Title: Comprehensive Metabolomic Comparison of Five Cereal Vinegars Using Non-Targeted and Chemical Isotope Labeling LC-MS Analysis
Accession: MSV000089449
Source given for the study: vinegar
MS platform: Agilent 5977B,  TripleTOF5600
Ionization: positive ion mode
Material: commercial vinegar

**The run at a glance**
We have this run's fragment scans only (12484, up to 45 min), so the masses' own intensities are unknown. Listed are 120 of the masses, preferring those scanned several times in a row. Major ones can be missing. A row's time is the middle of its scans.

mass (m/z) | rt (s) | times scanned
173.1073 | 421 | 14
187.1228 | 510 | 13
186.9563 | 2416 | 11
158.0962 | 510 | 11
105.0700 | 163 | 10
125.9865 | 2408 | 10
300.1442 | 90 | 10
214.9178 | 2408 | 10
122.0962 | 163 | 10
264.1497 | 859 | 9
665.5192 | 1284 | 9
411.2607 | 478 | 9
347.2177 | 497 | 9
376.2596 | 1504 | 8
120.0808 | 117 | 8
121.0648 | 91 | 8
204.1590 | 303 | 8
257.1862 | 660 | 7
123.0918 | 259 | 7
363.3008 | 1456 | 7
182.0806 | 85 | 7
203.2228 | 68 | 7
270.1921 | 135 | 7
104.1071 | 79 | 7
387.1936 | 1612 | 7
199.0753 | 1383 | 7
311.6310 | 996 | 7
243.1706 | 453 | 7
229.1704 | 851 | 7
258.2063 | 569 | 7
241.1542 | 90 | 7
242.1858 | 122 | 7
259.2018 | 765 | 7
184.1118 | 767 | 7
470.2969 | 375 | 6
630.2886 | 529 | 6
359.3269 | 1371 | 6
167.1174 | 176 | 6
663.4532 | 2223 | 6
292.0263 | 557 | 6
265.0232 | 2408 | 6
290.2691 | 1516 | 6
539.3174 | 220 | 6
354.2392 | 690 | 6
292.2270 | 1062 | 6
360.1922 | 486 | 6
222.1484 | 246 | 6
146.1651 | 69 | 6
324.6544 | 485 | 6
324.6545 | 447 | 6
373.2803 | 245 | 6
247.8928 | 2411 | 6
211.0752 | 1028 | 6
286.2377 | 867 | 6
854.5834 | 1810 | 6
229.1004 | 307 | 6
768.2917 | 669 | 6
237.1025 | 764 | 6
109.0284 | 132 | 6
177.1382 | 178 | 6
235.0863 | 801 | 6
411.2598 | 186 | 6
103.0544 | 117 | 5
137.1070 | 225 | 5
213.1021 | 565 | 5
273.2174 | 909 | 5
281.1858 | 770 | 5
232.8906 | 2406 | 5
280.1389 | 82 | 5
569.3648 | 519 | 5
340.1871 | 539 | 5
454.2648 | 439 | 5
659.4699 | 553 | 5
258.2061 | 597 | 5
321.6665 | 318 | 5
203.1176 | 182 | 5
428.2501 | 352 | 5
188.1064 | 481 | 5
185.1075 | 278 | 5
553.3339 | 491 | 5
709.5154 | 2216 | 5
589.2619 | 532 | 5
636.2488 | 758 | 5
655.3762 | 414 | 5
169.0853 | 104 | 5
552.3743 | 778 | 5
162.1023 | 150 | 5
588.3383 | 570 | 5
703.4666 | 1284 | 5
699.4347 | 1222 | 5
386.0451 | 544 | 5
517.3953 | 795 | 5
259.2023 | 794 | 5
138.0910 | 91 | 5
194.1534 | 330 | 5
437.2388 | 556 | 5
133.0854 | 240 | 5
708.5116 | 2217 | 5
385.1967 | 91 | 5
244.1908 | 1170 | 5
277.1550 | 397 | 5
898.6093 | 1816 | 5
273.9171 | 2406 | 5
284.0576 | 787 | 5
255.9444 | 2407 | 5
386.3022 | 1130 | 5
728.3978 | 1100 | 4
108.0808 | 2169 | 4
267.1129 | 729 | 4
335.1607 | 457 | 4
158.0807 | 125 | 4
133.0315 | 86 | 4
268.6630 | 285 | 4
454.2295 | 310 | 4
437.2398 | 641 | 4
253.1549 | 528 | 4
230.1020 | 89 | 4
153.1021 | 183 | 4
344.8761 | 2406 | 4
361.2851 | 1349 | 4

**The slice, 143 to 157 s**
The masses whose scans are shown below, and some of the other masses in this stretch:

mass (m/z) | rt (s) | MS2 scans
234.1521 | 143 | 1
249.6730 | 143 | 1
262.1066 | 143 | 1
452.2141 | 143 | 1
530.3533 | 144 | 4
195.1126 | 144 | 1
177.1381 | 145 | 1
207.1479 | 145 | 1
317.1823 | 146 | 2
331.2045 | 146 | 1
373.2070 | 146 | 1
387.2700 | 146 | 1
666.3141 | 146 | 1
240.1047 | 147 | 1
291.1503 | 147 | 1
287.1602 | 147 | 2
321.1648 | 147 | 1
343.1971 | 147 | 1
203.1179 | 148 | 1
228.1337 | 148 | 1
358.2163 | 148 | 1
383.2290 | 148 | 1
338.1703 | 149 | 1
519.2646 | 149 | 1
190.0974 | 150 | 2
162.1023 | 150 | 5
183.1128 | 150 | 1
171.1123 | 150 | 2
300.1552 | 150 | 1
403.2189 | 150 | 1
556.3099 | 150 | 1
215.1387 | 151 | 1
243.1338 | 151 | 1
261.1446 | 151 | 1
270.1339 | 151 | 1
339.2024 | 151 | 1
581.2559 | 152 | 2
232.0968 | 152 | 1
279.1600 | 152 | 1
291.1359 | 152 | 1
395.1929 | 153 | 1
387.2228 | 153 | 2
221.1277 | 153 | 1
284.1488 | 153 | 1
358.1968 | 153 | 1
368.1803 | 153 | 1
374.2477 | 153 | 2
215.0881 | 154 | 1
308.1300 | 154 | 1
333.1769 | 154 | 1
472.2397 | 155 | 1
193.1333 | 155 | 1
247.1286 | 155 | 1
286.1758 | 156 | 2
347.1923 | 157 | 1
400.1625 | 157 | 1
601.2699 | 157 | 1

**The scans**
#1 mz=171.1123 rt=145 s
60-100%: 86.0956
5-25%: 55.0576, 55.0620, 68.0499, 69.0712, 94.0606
Likely formula C8H14N2O2 ([M+H]+, ion C8H15N2O2+). Estimated probability 0.94.
Annotated peaks:
68.0499 = C4H6N+ (loss of C4H9NO2)
86.0956 = C5H12N+ (loss of C3H3NO2)

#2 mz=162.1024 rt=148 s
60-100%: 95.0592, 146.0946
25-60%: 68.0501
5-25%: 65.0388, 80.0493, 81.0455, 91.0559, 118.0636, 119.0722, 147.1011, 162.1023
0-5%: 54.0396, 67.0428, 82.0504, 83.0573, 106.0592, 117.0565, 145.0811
Likely formula C9H11N3 ([M+H]+, ion C9H12N3+).

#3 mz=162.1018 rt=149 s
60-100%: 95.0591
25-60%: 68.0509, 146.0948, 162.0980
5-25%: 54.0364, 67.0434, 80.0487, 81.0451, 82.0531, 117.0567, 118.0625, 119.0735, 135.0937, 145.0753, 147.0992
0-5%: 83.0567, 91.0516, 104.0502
Ion formula C9H12N3+; adduct and structure open. Possibly formed in the source.

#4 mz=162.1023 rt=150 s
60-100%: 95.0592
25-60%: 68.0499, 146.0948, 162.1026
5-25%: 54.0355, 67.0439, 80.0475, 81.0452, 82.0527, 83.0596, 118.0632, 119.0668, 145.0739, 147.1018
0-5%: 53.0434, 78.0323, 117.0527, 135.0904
Likely formula C9H11N3 ([M+H]+, ion C9H12N3+). Estimated probability 0.98.
Annotated peaks:
68.0499 = C4H6N+ (loss of C5H6N2)
81.0452 = C4H5N2+ (loss of C5H7N)
83.0596 = C4H7N2+ (loss of C5H5N)
95.0592 = C5H7N2+ (loss of C4H5N)
162.1026 = C9H12N3+ (precursor)
Chance of each structure for C9H11N3 [M+H]+:
5-(2-pyrrol-1-ylethyl)-1H-imidazole, c1ccn(CCc2cnc[nH]2)c1: 0.29
other: 0.71

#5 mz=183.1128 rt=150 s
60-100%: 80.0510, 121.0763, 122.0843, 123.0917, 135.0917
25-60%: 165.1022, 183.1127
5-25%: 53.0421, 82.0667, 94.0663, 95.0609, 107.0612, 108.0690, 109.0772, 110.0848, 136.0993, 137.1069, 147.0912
Likely formula C9H14N2O2 ([M+H]+, ion C9H15N2O2+). Estimated probability 0.89. Class: Diazines.
Annotated peaks:
94.0663 = C6H8N+ (loss of C3H7NO2)
95.0609 = C5H7N2+ (loss of C4H8O2)
107.0612 = C6H7N2+ (loss of C3H8O2)
109.0772 = C6H9N2+ (loss of C3H6O2)
121.0763 = C7H9N2+ (loss of C2H6O2)
122.0843 = C7H10N2+•
123.0917 = C7H11N2+ (loss of C2H4O2)
135.0917 = C8H11N2+ (loss of CH4O2)
136.0993 = C8H12N2+•
137.1069 = C8H13N2+ (loss of CH2O2)
147.0912 = C9H11N2+ (loss of 2 H2O)
165.1022 = C9H13N2O+ (loss of H2O)
183.1127 = C9H15N2O2+ (precursor)
Chance of each structure for C9H14N2O2 [M+H]+:
Cc1cnc(C)c(CC(O)CO)n1 (in silico): 0.06
Cc1cnc(CC(O)CO)c(C)n1 (in silico): 0.04
3-(5,6-dimethylpyrazin-2-yl)propane-1,2-diol, Cc1ncc(CC(O)CO)nc1C (in silico): 0.04
other: 0.86

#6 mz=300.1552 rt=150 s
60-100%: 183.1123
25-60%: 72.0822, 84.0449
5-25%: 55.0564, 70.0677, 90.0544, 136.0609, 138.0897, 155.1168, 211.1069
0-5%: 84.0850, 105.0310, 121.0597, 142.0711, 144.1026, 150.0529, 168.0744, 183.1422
Ion formula C13H22N3O5+; adduct and structure open. Estimated probability 0.99.
Annotated peaks:
84.0449 = C4H6NO+
90.0544 = C3H8NO2+
136.0609 = C4H10NO4+ (loss of C9H12N2O)
144.1026 = C7H14NO2+ (loss of C6H8N2O3)
155.1168 = C8H15N2O+ (loss of C5H7NO4)
183.1123 = C9H15N2O2+ (loss of C4H7NO3)
211.1069 = C10H15N2O3+ (loss of C3H7NO2)
Chance of each structure:
Glu-Val-Ala, CC(NC(=O)C(NC(=O)C(N)CCC(=O)O)C(C)C)C(=O)O as [M+H-H2O]+: 0.07
CC(NC(=O)C(NC(=O)C1CCC(=O)N1)C(C)C)C(=O)O as [M+H]+ (in silico): 0.04
other: 0.89

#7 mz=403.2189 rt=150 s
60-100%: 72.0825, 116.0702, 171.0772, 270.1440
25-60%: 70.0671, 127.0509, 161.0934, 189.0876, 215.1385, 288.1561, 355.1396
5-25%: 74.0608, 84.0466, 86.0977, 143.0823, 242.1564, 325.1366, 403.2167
Likely formula C17H30N4O7 ([M+H]+, ion C17H31N4O7+). Estimated probability 0.97. Class: Carboxylic acids and derivatives.
Annotated peaks:
74.0608 = C3H8NO+
116.0702 = C5H10NO2+
127.0509 = C5H7N2O2+
143.0823 = C6H11N2O2+
171.0772 = C7H11N2O3+
189.0876 = C7H13N2O4+
215.1385 = C10H19N2O3+ (loss of C7H12N2O4)
270.1440 = C12H20N3O4+ (loss of C5H11NO3)
288.1561 = C12H22N3O5+ (loss of C5H9NO2)
403.2167 = C17H31N4O7+ (precursor)

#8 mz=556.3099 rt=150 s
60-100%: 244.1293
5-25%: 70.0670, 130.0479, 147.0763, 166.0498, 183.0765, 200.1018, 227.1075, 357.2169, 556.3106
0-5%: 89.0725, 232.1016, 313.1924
Ion formula probably C24H42N7O8+. Estimated probability 0.51.
Annotated peaks:
147.0763 = C5H11N2O3+
166.0498 = C8H8NO3+
183.0765 = C8H11N2O3+
227.1075 = C15H15O2+
357.2169 = C21H29N2O3+ (loss of C3H13N5O5)
556.3106 = C24H42N7O8+ (precursor)

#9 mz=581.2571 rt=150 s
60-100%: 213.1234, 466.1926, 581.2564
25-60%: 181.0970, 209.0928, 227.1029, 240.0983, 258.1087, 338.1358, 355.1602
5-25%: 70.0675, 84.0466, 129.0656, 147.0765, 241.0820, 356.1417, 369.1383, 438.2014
Likely formula C25H36N6O10 ([M+H]+, ion C25H37N6O10+). Estimated probability 0.97. Class: Polypeptides.
Annotated peaks:
129.0656 = C5H9N2O2+
147.0765 = C5H11N2O3+
181.0970 = C9H13N2O2+
209.0928 = C10H13N2O3+
213.1234 = C10H17N2O3+
240.0983 = C10H14N3O4+
258.1087 = C10H16N3O5+
338.1358 = C15H20N3O6+
466.1926 = C20H28N5O8+ (loss of C5H9NO2)
581.2564 = C25H37N6O10+ (precursor)

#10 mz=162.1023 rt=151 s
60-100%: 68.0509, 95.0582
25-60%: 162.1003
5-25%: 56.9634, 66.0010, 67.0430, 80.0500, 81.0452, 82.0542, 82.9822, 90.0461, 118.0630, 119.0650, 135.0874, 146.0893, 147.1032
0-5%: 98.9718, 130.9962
Ion formula probably C9H12N3+. Some main peaks are unassigned, so the spectrum may be mixed.

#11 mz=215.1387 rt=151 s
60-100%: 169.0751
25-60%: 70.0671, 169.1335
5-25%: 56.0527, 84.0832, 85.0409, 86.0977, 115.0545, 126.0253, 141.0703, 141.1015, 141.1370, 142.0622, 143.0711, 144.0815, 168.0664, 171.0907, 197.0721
Ion formula C10H19N2O3+; adduct and structure open. This scan alone may not settle the call. Some main peaks are unassigned, so the spectrum may be mixed.

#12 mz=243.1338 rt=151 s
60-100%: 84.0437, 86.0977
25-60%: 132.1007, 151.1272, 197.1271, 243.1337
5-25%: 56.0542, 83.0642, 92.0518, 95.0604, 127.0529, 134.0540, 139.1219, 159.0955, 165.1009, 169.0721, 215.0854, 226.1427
Likely formula C11H18N2O4 ([M+H]+, ion C11H19N2O4+). Estimated probability 0.83. Class: Carboxylic acids and derivatives.
Annotated peaks:
84.0437 = C4H6NO+ (loss of C7H13NO3)
86.0977 = C5H12N+ (loss of C6H7NO4)
95.0604 = C5H7N2+ (loss of C6H12O4)
139.1219 = C8H15N2+ (loss of C3H4O4)
197.1271 = C10H17N2O2+ (loss of CH2O2)
243.1337 = C11H19N2O4+ (precursor)
Chance of each structure for C11H18N2O4 [M+H]+:
Pyroglutamylleucine, CC(C)CC(NC(=O)C1CCC(=O)N1)C(=O)O: 0.13
PyroglutamylIsoleucine, CCC(C)C(NC(=O)C1CCC(=O)N1)C(=O)O: 0.05
other: 0.82

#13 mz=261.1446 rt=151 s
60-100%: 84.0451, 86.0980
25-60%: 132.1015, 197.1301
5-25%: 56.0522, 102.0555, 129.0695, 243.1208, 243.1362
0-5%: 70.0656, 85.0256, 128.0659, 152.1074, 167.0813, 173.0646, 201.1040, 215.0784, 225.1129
Likely formula C11H20N2O5 ([M+H]+, ion C11H21N2O5+). Estimated probability 0.89. Class: Carboxylic acids and derivatives. This scan alone may not settle the call.
Annotated peaks:
84.0451 = C4H6NO+ (loss of C7H15NO4)
102.0555 = C4H8NO2+ (loss of C7H13NO3)
129.0695 = C10H9+
132.1015 = C6H14NO2+ (loss of C5H7NO3)
Chance of each structure for C11H20N2O5 [M+H]+:
Glu-Leu, CC(C)CC(NC(=O)C(N)CCC(=O)O)C(=O)O: 0.28
other: 0.72

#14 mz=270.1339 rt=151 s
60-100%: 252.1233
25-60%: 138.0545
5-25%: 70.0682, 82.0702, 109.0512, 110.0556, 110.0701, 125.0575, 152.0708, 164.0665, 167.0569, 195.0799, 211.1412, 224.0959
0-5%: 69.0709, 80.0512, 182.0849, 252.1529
Ranked ion formulas (unconfirmed): C13H20NO5+, score 0.83. Top candidate: [M+H]+ of C13H19NO5. Assuming C13H20NO5+: assigned ions: 252.1233 C13H18NO4+, 152.0708 C8H10NO2+, 138.0545 C7H8NO2+, 69.0709 C5H9+. Precursor loses H2O to 252.1233.

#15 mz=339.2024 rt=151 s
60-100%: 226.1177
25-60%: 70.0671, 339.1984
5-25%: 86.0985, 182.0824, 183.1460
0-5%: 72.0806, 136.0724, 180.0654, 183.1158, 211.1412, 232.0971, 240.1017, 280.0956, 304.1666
Ion formula probably C16H27N4O4+. Estimated probability 0.57. Class: Carboxylic acids and derivatives.
Annotated peaks:
136.0724 = C3H10N3O3+
182.0824 = C9H12NO3+ (loss of C7H15N3O)
226.1177 = C10H16N3O3+ (loss of C6H11NO)

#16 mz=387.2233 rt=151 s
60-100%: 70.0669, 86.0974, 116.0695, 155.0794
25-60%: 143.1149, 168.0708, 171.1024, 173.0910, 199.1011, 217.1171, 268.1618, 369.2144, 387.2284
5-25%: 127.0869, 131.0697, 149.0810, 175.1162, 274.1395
Precursor loses H2O to 369.2144. By mass alone: 116.0695 C5H10NO2+, 86.0974 C5H12N+. Commonly read as 86.0974 (leucine or isoleucine immonium), though other structures fit.

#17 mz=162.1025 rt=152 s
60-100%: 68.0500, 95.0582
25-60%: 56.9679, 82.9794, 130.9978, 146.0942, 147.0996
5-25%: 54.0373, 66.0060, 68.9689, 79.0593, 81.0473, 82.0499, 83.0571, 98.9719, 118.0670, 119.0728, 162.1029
Ion formula C9H12N3+; adduct and structure open. Possibly formed in the source. Some main peaks are unassigned, so the spectrum may be mixed.

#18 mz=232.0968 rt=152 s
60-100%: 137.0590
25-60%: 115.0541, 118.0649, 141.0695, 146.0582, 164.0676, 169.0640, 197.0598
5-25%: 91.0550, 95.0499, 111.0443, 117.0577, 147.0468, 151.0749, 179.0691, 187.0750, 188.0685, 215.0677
[M+H]+ of C13H13NO3; a weak lead is 1-(furan-2-yl)-1,2,3,4-tetrahydroisoquinoline-6,7-diol, Oc1cc2c(cc1O)C(c1ccco1)NCC2 or something close to it. Estimated probability 0.51. Class: Tetrahydroisoquinolines.
Annotated peaks:
91.0550 = C7H7+ (loss of C6H7NO3)
95.0499 = C6H7O+ (loss of C7H7NO2)
111.0443 = C6H7O2+ (loss of C7H7NO)
115.0541 = C9H7+ (loss of C4H7NO3)
118.0649 = C8H8N+ (loss of C5H6O3)
137.0590 = C8H9O2+ (loss of C5H5NO)
141.0695 = C11H9+ (loss of C2H5NO3)
151.0749 = C9H11O2+ (loss of C4H3NO)
169.0640 = C12H9O+ (loss of CH5NO2)
179.0691 = C10H11O3+ (loss of C3H3N)
187.0750 = C12H11O2+ (loss of CH3NO)
197.0598 = C13H9O2+ (loss of H2O + NH3)
Chance of each structure for C13H13NO3 [M+H]+:
1-(furan-2-yl)-1,2,3,4-tetrahydroisoquinoline-6,7-diol, Oc1cc2c(cc1O)C(c1ccco1)NCC2: 0.17
other: 0.83

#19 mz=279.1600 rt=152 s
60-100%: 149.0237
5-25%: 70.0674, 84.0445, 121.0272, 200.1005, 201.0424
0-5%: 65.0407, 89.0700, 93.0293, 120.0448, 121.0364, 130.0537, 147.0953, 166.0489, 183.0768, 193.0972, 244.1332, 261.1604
Likely formula C16H22O4 ([M+H]+, ion C16H23O4+). Estimated probability 0.98. Class: Benzene and substituted derivatives.
Annotated peaks:
149.0237 = C8H5O3+ (loss of C8H18O)
Chance of each structure for C16H22O4 [M+H]+:
Octyl hydrogen phthalate, CCCCCCCCOC(=O)c1ccccc1C(=O)O: 0.46
2-(2-methylheptoxycarbonyl)benzoic acid, CCCCCC(C)COC(=O)c1ccccc1C(=O)O: 0.06
Diisobutyl phthalate, CC(C)COC(=O)c1ccccc1C(=O)OCC(C)C: 0.04
Dibutyl phthalate, CCCCOC(=O)c1ccccc1C(=O)OCCCC: 0.04
2-(5-methylheptoxycarbonyl)benzoic acid, CCC(C)CCCCOC(=O)c1ccccc1C(=O)O: 0.03
other: 0.37

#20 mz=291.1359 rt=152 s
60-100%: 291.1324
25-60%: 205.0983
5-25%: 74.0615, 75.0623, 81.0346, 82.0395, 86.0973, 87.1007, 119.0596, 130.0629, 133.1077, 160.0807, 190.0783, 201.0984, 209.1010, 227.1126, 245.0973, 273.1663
Ranked ion formulas (unconfirmed): C12H23N2O4S+, score 0.10. By mass alone: 86.0973 C5H12N+, 82.0395 C3H4N3+, 81.0346 C5H5O+. Commonly read as 86.0973 (leucine or isoleucine immonium), though other structures fit.

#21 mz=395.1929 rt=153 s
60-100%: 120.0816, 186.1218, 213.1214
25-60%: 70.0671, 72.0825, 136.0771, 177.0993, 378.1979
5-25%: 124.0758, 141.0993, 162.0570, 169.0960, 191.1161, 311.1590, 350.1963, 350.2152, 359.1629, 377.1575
By mass alone: 120.0816 C8H10N+. Commonly read as 120.0816 (phenylalanine immonium), though other structures fit.

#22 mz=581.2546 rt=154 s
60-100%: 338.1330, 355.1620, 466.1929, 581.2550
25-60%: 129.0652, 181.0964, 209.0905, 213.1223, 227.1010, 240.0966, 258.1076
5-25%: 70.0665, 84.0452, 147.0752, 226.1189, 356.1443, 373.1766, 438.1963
Likely formula C25H36N6O10 ([M+H]+, ion C25H37N6O10+). Estimated probability 0.98. Class: Polypeptides.
Annotated peaks:
84.0452 = C4H6NO+
129.0652 = C5H9N2O2+
181.0964 = C9H13N2O2+
226.1189 = C10H16N3O3+
258.1076 = C10H16N3O5+
356.1443 = C15H22N3O7+
373.1766 = C20H25N2O5+
438.1963 = C19H28N5O7+ (loss of C6H9NO3)
466.1929 = C20H28N5O8+ (loss of C5H9NO2)
581.2550 = C25H37N6O10+ (precursor)

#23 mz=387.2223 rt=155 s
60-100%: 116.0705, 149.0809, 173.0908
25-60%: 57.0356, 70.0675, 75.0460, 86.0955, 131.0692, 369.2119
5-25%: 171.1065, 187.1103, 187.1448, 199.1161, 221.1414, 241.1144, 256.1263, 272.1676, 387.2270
Ion formula probably C17H31N4O6+. Estimated probability 0.57.
Annotated peaks:
86.0955 = C5H12N+
116.0705 = C5H10NO2+
149.0809 = C6H13O4+
173.0908 = C7H13N2O3+
187.1103 = C11H13N3+•
187.1448 = C9H19N2O2+
241.1144 = C6H17N4O6+ (loss of C11H14)
369.2119 = C17H29N4O5+ (loss of H2O)
387.2270 = C17H31N4O6+ (precursor)

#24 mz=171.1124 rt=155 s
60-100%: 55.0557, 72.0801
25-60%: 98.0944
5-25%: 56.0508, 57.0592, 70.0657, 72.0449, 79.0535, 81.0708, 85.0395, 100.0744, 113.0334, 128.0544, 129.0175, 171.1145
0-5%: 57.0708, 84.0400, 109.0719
Likely formula C8H14N2O2 ([M+H]+, ion C8H15N2O2+). This scan alone may not settle the call. Estimated probability 0.82.
Annotated peaks:
57.0708 = C4H9+ (loss of C4H6N2O2)
70.0657 = C4H8N+ (loss of C4H7NO2)
72.0449 = C3H6NO+ (loss of C5H9NO)
72.0801 = C4H10N+ (loss of C4H5NO2)
79.0535 = C6H7+ (loss of C2H8N2O2)
81.0708 = C6H9+ (loss of C2H6N2O2)
85.0395 = C3H5N2O+ (loss of C5H10O)
113.0334 = C4H5N2O2+ (loss of C4H10)
171.1145 = C8H15N2O2+ (precursor)
Chance of each structure for C8H14N2O2 [M+H]+:
2-methyl-5-propan-2-yl-2,5-dihydropyrazine-3,6-diol, CC1N=C(O)C(C(C)C)N=C1O: 0.20
3-methyl-6-propylpiperazine-2,5-dione, CCCC1NC(=O)C(C)NC1=O: 0.05
other: 0.75

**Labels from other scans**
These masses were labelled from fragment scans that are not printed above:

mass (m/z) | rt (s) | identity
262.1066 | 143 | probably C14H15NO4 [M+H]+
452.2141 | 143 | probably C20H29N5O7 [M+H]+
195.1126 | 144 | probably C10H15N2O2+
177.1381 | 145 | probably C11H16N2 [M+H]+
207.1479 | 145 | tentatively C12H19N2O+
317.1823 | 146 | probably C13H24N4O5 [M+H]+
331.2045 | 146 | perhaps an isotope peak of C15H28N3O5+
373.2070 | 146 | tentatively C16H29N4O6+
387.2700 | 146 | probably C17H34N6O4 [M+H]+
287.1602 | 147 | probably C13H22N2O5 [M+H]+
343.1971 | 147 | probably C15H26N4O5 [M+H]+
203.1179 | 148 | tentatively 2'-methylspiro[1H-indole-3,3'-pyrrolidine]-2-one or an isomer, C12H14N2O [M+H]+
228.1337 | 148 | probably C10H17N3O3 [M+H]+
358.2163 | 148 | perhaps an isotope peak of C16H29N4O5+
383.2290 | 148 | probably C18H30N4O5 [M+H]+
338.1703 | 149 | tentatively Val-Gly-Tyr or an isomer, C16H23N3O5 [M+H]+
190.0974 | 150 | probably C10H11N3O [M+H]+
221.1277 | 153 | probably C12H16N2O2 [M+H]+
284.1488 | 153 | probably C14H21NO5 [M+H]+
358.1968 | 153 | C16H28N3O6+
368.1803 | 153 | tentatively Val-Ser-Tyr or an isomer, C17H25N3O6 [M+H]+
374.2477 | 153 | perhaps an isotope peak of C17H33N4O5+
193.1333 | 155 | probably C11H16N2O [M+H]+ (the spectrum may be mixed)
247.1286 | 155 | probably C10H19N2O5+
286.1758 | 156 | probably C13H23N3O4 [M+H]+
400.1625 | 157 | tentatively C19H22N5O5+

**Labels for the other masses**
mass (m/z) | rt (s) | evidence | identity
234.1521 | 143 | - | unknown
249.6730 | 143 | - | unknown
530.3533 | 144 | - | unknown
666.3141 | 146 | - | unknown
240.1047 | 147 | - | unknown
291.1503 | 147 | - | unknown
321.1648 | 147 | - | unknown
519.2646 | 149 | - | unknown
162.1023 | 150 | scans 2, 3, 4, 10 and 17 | probably C9H11N3 [M+H]+
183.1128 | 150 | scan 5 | probably C9H14N2O2 [M+H]+
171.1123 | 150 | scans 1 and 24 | probably C8H14N2O2 [M+H]+
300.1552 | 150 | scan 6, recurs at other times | C13H22N3O5+ (perhaps background, or a peak's tail)
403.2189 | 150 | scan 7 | probably C17H30N4O7 [M+H]+
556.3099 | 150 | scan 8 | tentatively C24H42N7O8+
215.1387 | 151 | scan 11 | probably C10H19N2O3+ (the spectrum may be mixed)
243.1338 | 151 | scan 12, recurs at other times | probably C11H18N2O4 [M+H]+ (perhaps background, or a peak's tail)
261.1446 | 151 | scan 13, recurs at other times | probably C11H20N2O5 [M+H]+ (perhaps background, or a peak's tail)
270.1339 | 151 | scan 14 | unknown
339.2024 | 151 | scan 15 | tentatively C16H27N4O4+
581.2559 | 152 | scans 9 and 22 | probably C25H36N6O10 [M+H]+
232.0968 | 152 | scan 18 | tentatively 1-(furan-2-yl)-1,2,3,4-tetrahydroisoquinoline-6,7-diol or an isomer, C13H13NO3 [M+H]+
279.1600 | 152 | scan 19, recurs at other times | probably C16H22O4 [M+H]+ (perhaps background, or a peak's tail)
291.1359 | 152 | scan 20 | unknown
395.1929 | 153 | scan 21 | unknown
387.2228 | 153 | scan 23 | tentatively C17H31N4O6+
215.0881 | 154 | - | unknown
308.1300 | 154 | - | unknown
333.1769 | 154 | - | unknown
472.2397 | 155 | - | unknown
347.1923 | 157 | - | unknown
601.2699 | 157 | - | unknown